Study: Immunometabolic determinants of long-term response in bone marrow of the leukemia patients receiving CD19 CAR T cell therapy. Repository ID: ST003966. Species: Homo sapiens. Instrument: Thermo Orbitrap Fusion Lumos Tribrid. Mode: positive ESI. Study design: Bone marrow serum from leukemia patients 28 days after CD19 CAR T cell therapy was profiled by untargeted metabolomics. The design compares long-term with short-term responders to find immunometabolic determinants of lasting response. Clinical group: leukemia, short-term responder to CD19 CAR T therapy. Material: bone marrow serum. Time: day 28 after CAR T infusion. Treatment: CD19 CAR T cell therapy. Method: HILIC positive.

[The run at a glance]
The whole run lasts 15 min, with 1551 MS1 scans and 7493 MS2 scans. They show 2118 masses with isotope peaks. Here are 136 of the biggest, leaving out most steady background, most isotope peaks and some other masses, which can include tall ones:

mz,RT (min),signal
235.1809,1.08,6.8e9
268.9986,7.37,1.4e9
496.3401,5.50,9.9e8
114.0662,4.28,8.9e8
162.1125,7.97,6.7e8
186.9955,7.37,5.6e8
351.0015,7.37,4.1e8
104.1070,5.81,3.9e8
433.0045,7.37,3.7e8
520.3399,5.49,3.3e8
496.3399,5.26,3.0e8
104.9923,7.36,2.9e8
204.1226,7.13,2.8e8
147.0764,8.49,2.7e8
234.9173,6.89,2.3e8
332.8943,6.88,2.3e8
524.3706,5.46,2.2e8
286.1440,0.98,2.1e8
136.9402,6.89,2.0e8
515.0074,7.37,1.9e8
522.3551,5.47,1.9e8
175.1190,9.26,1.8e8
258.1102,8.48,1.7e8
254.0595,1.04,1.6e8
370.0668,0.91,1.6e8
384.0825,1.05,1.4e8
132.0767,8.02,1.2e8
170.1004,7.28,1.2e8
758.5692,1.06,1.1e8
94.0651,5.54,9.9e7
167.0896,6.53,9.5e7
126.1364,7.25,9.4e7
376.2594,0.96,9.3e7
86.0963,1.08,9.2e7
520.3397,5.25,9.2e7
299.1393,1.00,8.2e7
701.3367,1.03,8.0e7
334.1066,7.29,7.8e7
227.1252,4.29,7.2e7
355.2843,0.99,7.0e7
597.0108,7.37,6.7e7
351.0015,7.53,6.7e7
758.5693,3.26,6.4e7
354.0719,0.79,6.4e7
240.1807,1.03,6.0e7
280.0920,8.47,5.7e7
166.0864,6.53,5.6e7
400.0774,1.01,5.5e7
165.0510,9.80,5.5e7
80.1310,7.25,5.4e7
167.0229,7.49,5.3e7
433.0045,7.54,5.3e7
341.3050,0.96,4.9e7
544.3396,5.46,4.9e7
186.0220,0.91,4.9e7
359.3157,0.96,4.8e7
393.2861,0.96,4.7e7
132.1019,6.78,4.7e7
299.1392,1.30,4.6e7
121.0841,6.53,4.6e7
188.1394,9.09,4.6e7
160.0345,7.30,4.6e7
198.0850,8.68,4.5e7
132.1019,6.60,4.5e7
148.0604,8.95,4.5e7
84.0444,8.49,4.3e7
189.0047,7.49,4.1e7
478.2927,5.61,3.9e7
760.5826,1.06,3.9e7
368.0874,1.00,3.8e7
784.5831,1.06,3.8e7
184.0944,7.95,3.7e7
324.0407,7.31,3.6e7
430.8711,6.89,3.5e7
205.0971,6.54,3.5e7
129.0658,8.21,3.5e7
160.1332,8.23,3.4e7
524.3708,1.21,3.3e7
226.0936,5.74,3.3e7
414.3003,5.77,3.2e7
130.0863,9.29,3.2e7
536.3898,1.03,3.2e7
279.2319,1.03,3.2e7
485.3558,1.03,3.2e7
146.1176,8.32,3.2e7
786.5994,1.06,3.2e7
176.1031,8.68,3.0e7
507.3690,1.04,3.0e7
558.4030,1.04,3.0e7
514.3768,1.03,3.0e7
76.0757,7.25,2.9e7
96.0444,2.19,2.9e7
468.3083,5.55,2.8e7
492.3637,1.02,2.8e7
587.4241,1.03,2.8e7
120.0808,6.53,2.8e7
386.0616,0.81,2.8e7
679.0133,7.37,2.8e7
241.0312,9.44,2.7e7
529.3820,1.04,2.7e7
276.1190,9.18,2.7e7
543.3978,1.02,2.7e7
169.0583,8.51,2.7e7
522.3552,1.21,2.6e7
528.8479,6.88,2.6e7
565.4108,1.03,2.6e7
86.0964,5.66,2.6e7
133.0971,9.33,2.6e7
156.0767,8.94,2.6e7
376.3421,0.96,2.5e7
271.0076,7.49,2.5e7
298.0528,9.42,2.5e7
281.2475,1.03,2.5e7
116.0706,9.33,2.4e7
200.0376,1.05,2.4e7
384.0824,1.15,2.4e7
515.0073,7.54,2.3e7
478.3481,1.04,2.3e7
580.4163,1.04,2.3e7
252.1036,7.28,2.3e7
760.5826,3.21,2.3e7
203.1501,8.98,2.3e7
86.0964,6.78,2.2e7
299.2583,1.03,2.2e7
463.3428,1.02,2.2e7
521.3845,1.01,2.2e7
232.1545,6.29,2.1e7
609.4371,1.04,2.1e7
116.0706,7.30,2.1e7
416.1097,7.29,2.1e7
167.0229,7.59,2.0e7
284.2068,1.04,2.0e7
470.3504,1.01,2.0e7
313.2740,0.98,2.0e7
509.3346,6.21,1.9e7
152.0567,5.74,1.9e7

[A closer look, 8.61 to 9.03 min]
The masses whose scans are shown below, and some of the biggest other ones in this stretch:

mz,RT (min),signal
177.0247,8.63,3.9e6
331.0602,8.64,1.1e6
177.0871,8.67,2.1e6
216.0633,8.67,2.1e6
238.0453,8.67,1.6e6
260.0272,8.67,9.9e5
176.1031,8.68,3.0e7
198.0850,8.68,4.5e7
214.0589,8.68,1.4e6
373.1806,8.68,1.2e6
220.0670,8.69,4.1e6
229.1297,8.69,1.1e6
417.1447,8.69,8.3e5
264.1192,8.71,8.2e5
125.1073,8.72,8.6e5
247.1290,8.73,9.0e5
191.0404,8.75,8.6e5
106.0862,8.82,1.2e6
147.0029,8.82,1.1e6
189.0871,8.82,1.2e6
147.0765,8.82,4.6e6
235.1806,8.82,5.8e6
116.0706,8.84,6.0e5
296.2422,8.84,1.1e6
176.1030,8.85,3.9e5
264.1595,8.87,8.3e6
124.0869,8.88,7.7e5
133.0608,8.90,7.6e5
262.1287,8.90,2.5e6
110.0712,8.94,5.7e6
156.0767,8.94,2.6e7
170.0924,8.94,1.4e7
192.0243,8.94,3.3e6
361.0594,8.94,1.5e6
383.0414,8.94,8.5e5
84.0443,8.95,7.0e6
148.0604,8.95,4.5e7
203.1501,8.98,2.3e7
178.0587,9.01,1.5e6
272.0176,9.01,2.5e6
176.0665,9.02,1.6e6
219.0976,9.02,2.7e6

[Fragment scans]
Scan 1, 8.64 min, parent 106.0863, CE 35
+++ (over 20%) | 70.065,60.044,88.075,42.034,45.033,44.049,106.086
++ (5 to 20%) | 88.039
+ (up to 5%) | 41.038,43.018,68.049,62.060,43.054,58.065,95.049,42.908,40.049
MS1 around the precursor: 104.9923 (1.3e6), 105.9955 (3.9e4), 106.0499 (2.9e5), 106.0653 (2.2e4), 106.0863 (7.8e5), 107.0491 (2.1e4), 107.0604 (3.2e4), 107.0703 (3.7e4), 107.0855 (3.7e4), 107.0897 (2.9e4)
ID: [M+H]+ of C4H11NO2. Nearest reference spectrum Diethanolamine, OCCNCCO; the fit is partial, so an isomer is as likely. Compound class: Organonitrogen compounds.
Peaks: 106.086: precursor | 88.075: C4H10NO+ loss of H2O | 70.065: C4H8N+ loss of 2 H2O | 62.060: C2H8NO+ loss of C2H4O | 45.033: C2H5O+ loss of C2H7NO | 44.049: C2H6N+ loss of C2H6O2 | 43.054: C3H7+ loss of CH5NO2 | 42.034: C2H4N+ | 41.038: C3H5+

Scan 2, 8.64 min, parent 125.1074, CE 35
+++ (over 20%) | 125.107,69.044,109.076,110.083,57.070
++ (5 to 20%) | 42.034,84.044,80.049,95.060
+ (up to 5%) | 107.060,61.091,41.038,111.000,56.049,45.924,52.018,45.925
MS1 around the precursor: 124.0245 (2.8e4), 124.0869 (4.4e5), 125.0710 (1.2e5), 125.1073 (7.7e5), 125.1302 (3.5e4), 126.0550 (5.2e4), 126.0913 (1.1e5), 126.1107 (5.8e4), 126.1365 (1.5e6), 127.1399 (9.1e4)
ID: Ion formula C7H13N2+; adduct and structure open. Confidence 1.00. Likely class: Azoles.
Peaks: 125.107: precursor | 109.076: C6H9N2+ loss of CH4 | 95.060: C5H7N2+ loss of C2H6 | 80.049: C5H6N+ loss of C2H7N | 69.044: C3H5N2+ loss of C4H8 | 57.070: C4H9+ loss of C3H4N2 | 56.049: C3H6N+ loss of C4H7N | 52.018: C3H2N+ loss of C4H11N | 42.034: C2H4N+ loss of C5H9N | 41.038: C3H5+ loss of C4H8N2

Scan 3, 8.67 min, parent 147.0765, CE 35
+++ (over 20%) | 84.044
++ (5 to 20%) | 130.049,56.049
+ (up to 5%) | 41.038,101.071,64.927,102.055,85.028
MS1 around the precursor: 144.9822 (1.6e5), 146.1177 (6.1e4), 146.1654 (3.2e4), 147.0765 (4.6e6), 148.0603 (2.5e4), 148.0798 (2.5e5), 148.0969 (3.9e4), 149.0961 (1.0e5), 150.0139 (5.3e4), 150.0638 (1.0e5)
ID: Neutral formula C5H10N2O3 ([M+H]+); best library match Glutamine, SMILES N=C(O)CCC(N)C(=O)O. (Organic acids and derivatives / Carboxylic acids and derivatives).
Peaks: 130.049: C5H8NO3+ loss of NH3 | 102.055: C4H8NO2+ loss of CH3NO | 101.071: C4H9N2O+ loss of CH2O2 | 85.028: C4H5O2+ loss of CH6N2O | 84.044: C4H6NO+ loss of CH5NO2 | 56.049: C3H6N+ loss of C2H5NO3

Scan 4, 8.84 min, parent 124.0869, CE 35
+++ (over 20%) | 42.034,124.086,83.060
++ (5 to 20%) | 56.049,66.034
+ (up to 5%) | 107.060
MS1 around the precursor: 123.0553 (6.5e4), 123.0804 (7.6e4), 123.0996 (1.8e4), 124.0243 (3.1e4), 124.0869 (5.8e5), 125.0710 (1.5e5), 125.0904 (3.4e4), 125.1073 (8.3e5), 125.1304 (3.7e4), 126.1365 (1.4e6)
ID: Ion formula C6H10N3+; adduct and structure open. May be an in-source fragment. Confidence 0.98.
Peaks: 124.086: precursor | 83.060: C4H7N2+ loss of C2H3N | 66.034: C4H4N+ loss of C2H6N2 | 56.049: C3H6N+ loss of C3H4N2 | 42.034: C2H4N+ loss of C4H6N2

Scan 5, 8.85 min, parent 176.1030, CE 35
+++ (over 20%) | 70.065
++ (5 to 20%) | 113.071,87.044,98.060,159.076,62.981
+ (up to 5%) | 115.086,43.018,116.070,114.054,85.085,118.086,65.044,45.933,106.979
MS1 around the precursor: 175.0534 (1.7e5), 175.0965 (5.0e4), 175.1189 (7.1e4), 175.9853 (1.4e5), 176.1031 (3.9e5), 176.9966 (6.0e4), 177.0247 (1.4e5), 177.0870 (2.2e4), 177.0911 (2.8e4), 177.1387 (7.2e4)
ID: Neutral formula C6H13N3O3 ([M+H]+); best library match Citrulline, SMILES NC(=O)NCCCC(N)C(=O)O. (Organic acids and derivatives / Carboxylic acids and derivatives).
Peaks: 159.076: C6H11N2O3+ loss of NH3 | 116.070: C5H10NO2+ from *CCCC(N)C(=O)O | 115.086: C5H11N2O+ loss of CH3NO2 | 114.054: C5H8NO2+ loss of CH6N2O | 113.071: C5H9N2O+ loss of CH5NO2 | 70.065: C4H8N+ loss of C2H6N2O3

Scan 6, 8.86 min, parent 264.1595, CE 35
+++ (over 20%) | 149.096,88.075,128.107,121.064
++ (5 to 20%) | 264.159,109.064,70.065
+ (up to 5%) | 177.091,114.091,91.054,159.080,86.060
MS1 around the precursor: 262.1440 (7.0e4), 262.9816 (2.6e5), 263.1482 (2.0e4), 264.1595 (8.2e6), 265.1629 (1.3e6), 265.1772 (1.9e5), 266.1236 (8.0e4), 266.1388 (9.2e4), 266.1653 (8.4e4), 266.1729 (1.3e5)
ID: Ion C15H22NO3+, likely [M+H]+ of C15H21NO3; structure open. Confidence 0.99. Likely class: Organooxygen compounds.
Structure candidates for C15H21NO3 [M+H]+, most likely first: 1-(4-methoxyphenyl)-2-methyl-2-morpholin-4-ylpropan-1-one, COc1ccc(C(=O)C(C)(C)N2CCOCC2)cc1, p=49% | 1-(3-methoxyphenyl)-2-methyl-2-morpholin-4-ylpropan-1-one, COc1cccc(C(=O)C(C)(C)N2CCOCC2)c1, p=26% | something else, p=25%
Peaks: 264.159: precursor | 149.096: C10H13O+ loss of C5H9NO2 | 128.107: C7H14NO+ loss of C8H8O2 | 121.064: C8H9O+ loss of C7H13NO2 | 109.064: C7H9O+ loss of C8H13NO2 | 88.075: C4H10NO+ loss of C11H12O2 | 70.065: C4H8N+ loss of C11H14O3

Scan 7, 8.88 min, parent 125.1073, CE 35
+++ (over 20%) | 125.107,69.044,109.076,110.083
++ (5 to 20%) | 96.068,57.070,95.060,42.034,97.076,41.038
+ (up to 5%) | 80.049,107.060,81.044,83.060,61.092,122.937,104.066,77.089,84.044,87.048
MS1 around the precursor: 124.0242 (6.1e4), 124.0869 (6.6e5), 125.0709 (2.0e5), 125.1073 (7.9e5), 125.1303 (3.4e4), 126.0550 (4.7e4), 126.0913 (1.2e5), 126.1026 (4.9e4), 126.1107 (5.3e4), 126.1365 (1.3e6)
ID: Ion formula C7H13N2+; adduct and structure open. Confidence 1.00. Likely class: Azoles.
Peaks: 125.107: precursor | 109.076: C6H9N2+ loss of CH4 | 97.076: C5H9N2+ loss of C2H4 | 95.060: C5H7N2+ loss of C2H6 | 83.060: C4H7N2+ loss of C3H6 | 81.044: C4H5N2+ loss of C3H8 | 80.049: C5H6N+ loss of C2H7N | 69.044: C3H5N2+ loss of C4H8 | 57.070: C4H9+ loss of C3H4N2 | 42.034: C2H4N+ loss of C5H9N | 41.038: C3H5+ loss of C4H8N2

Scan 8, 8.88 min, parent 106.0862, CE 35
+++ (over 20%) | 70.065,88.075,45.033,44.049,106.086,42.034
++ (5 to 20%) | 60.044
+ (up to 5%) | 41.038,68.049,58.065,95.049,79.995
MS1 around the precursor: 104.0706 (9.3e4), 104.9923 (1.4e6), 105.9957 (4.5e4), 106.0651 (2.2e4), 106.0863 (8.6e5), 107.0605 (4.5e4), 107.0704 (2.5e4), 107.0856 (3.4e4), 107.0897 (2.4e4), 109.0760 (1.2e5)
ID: Diethanolamine, C4H11NO2, [M+H]+, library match (level 2). SMILES OCCNCCO. Belongs to Organic nitrogen compounds / Organonitrogen compounds.
Peaks: 106.086: precursor | 88.075: C4H10NO+ loss of H2O | 70.065: C4H8N+ loss of 2 H2O | 45.033: C2H5O+ loss of C2H7NO | 44.049: C2H6N+ loss of C2H6O2 | 42.034: C2H4N+ | 41.038: C3H5+

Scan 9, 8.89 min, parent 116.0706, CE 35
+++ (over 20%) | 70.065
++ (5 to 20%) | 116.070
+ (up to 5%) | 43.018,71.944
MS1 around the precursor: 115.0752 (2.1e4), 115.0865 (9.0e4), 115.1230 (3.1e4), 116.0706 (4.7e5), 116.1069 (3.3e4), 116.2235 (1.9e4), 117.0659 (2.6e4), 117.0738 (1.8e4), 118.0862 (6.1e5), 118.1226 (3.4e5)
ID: Ion formula C5H10NO2+; adduct and structure open. Confidence 1.00. Likely class: Carboxylic acids and derivatives. May be an in-source fragment.
Peaks: 116.070: precursor | 70.065: C4H8N+ loss of CH2O2

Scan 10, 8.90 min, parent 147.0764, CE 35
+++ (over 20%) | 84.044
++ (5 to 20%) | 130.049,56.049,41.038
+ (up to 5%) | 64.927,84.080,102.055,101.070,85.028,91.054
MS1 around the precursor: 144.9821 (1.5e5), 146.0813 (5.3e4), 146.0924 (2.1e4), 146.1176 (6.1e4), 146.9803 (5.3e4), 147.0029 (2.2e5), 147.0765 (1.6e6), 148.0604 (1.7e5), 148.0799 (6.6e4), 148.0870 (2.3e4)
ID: C5H10N2O3, seen as [M+H]+. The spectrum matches Glutamine, N=C(O)CCC(N)C(=O)O (MSI level 2). Class: Organic acids and derivatives > Carboxylic acids and derivatives.
Peaks: 130.049: C5H8NO3+ loss of NH3 | 102.055: C4H8NO2+ loss of CH3NO | 101.070: C4H9N2O+ loss of CH2O2 | 85.028: C4H5O2+ loss of CH6N2O | 84.044: C4H6NO+ loss of CH5NO2 | 56.049: C3H6N+ loss of C2H5NO3

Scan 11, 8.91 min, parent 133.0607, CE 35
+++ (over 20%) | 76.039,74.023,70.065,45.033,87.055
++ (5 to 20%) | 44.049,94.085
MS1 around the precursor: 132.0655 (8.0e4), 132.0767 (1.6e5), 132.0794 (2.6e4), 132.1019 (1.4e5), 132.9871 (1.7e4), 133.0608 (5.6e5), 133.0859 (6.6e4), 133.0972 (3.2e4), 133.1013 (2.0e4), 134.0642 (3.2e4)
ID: Ion C4H9N2O3+, likely [M+H]+ of C4H8N2O3; structure open. Confidence 0.99. Likely class: Carboxylic acids and derivatives.
Structure candidates for C4H8N2O3 [M+H]+, most likely first: Glycyl-glycine, NCC(=O)NCC(=O)O, p=38% | something else, p=62%
Peaks: 87.055: C3H7N2O+ loss of CH2O2 | 76.039: C2H6NO2+ loss of C2H3NO | 74.023: C2H4NO2+ loss of C2H5NO | 45.033: C2H5O+ loss of C2H4N2O2 | 44.049: C2H6N+ loss of C2H3NO3

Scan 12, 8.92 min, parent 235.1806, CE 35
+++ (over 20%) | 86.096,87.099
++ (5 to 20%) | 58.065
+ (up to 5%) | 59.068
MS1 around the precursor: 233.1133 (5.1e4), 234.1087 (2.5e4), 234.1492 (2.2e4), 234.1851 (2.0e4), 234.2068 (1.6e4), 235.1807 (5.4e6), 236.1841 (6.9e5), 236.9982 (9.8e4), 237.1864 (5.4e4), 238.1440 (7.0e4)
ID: Ion C14H23N2O+, likely [M+H]+ of C14H22N2O; structure open. Confidence 0.99. Likely class: Benzene and substituted derivatives.
Peaks: 86.096: C5H12N+ loss of C9H11NO | 58.065: C3H8N+ loss of C11H15NO

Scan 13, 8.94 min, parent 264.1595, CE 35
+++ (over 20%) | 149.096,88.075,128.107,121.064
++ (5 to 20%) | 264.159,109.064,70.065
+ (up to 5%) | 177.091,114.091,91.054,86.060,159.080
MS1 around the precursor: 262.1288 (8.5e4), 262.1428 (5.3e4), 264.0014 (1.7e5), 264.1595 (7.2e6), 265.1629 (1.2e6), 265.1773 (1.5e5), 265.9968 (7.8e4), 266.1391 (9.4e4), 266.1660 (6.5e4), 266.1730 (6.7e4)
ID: Ion formula C15H22NO3+; adduct and structure open. Confidence 1.00. Likely class: Organooxygen compounds.
Peaks: 264.159: precursor | 149.096: C10H13O+ loss of C5H9NO2 | 128.107: C7H14NO+ loss of C8H8O2 | 121.064: C8H9O+ loss of C7H13NO2 | 109.064: C7H9O+ loss of C8H13NO2 | 88.075: C4H10NO+ loss of C11H12O2 | 70.065: C4H8N+ loss of C11H14O3

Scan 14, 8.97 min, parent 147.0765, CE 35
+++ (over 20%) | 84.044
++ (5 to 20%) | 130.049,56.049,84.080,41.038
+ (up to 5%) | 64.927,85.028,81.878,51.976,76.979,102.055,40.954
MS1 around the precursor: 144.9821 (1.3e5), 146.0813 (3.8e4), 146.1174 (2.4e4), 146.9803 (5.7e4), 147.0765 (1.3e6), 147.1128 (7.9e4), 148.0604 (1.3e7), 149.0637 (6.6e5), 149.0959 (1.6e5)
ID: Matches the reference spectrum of Glutamine. Formula C5H10N2O3, ion [M+H]+, structure N=C(O)CCC(N)C(=O)O. Belongs to Organic acids and derivatives / Carboxylic acids and derivatives.
Peaks: 130.049: C5H8NO3+ loss of NH3 | 102.055: C4H8NO2+ loss of CH3NO | 85.028: C4H5O2+ loss of CH6N2O | 84.044: C4H6NO+ loss of CH5NO2 | 56.049: C3H6N+ loss of C2H5NO3

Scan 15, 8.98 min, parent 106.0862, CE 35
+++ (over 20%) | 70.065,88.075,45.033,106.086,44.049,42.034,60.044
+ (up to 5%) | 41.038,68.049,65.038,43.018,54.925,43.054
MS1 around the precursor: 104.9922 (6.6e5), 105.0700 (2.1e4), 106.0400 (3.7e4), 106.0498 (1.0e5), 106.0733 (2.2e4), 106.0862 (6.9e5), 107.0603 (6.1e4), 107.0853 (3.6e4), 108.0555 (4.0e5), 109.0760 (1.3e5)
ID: Neutral formula C4H11NO2 ([M+H]+); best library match Diethanolamine, SMILES OCCNCCO. Belongs to Organic nitrogen compounds > Organonitrogen compounds.
Peaks: 106.086: precursor | 88.075: C4H10NO+ loss of H2O | 70.065: C4H8N+ loss of 2 H2O | 45.033: C2H5O+ loss of C2H7NO | 44.049: C2H6N+ loss of C2H6O2 | 43.054: C3H7+ loss of CH5NO2 | 42.034: C2H4N+ | 41.038: C3H5+

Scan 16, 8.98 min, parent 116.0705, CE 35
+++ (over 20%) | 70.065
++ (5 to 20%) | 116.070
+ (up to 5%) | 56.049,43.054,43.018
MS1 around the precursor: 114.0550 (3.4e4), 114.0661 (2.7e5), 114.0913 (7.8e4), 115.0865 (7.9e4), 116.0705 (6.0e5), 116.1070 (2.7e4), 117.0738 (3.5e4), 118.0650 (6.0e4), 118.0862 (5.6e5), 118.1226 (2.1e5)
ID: Ion formula C5H10NO2+; adduct and structure open. Confidence 1.00. Likely class: Carboxylic acids and derivatives. May be an in-source fragment.
Peaks: 116.070: precursor | 70.065: C4H8N+ loss of CH2O2

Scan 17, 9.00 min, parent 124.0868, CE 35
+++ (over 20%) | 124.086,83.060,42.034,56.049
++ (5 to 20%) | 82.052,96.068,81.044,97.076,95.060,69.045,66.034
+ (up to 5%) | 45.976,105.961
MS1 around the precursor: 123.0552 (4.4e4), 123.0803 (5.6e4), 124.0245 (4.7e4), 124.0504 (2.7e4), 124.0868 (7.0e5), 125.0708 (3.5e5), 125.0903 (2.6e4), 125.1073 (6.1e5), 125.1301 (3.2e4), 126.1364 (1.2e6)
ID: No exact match. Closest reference: 2,3,5-Trimethylpyrazine, Cc1cnc(C)c(C)n1 ([M+H]+ 123.0917), shifted by +0.9952 (+N -CH). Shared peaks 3, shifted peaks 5. Formula C6H9N3, [M+H]+. The scaffold is a hypothesis.
Peaks: 124.086: precursor | 97.076: C5H9N2+ loss of HCN | 95.060: C5H7N2+ loss of CH3N | 83.060: C4H7N2+ loss of C2H3N | 81.044: C4H5N2+ loss of C2H5N | 66.034: C4H4N+ loss of C2H6N2 | 56.049: C3H6N+ loss of C3H4N2 | 42.034: C2H4N+ loss of C4H6N2

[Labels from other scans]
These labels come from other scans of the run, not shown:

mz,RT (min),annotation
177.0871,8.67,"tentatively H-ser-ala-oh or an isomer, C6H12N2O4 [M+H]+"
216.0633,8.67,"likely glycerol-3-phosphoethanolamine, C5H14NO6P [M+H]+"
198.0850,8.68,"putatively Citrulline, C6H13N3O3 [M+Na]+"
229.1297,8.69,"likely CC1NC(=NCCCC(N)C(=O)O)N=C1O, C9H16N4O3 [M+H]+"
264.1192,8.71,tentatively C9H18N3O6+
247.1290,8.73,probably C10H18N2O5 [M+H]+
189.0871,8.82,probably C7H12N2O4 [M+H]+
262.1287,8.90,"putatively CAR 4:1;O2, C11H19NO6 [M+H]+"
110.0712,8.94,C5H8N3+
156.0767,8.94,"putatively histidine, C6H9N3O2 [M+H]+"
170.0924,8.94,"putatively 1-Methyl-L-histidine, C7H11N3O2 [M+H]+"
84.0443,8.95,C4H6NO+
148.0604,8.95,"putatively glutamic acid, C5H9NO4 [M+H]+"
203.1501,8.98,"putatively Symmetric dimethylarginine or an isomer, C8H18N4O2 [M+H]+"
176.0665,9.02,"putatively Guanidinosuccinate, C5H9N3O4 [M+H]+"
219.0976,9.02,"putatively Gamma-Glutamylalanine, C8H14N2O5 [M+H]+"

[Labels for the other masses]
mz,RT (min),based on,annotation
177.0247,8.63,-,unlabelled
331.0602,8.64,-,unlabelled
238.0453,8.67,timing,probably [M+Na]+ of the molecule that gives 216.0633 (likely glycerol-3-phosphoethanolamine)
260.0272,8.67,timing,probably [M+2Na-H]+ of the molecule that gives 216.0633 (likely glycerol-3-phosphoethanolamine)
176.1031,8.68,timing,probably [M+H]+ of the molecule that gives 198.0850 (putatively Citrulline)
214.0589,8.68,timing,probably [M+K]+ of the molecule that gives 198.0850 (putatively Citrulline)
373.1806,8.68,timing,probably [2M+Na]+ of the molecule that gives 198.0850 (putatively Citrulline)
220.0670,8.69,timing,probably [M+2Na-H]+ of the molecule that gives 198.0850 (putatively Citrulline)
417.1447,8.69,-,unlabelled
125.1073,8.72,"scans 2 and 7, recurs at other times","C7H13N2+ (perhaps background, or a peak's tail)"
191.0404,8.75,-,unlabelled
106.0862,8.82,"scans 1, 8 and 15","putatively Diethanolamine, C4H11NO2 [M+H]+, usually a lab contaminant"
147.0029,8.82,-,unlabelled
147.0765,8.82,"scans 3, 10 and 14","putatively Glutamine, C5H10N2O3 [M+H]+"
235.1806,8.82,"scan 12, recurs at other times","probably C14H22N2O [M+H]+ (perhaps background, or a peak's tail)"
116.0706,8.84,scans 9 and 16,C5H10NO2+
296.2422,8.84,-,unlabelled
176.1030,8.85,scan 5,"putatively Citrulline, C6H13N3O3 [M+H]+"
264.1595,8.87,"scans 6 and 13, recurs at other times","probably C15H21NO3 [M+H]+ (perhaps background, or a peak's tail)"
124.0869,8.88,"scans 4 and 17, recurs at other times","probably C6H9N3 [M+H]+ (perhaps background, or a peak's tail)"
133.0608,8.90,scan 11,probably C4H8N2O3 [M+H]+
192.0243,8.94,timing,probably [M+2Na-H]+ of the molecule that gives 148.0604 (putatively glutamic acid)
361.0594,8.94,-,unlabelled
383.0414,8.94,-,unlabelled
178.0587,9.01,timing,probably [M+Na]+ of the molecule that gives 156.0767 (putatively histidine)
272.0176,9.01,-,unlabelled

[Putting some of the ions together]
- At 8.67 min, 3 masses probably come from one molecule, likely glycerol-3-phosphoethanolamine (C5H14NO6P): 216.0633 [M+H]+, 238.0453 [M+Na]+ and 260.0272 [M+2Na-H]+.
- At 8.68 min, 5 masses probably come from one molecule, putatively Citrulline (C6H13N3O3): 198.0850 [M+Na]+, 176.1031 [M+H]+, 214.0589 [M+K]+, 220.0670 [M+2Na-H]+ and 373.1806 [2M+Na]+.
- At 8.94 min, 2 masses probably come from one molecule, putatively histidine (C6H9N3O2): 156.0767 [M+H]+ and 178.0587 [M+Na]+.
- At 8.95 min, 2 masses probably come from one molecule, putatively glutamic acid (C5H9NO4): 148.0604 [M+H]+ and 192.0243 [M+2Na-H]+.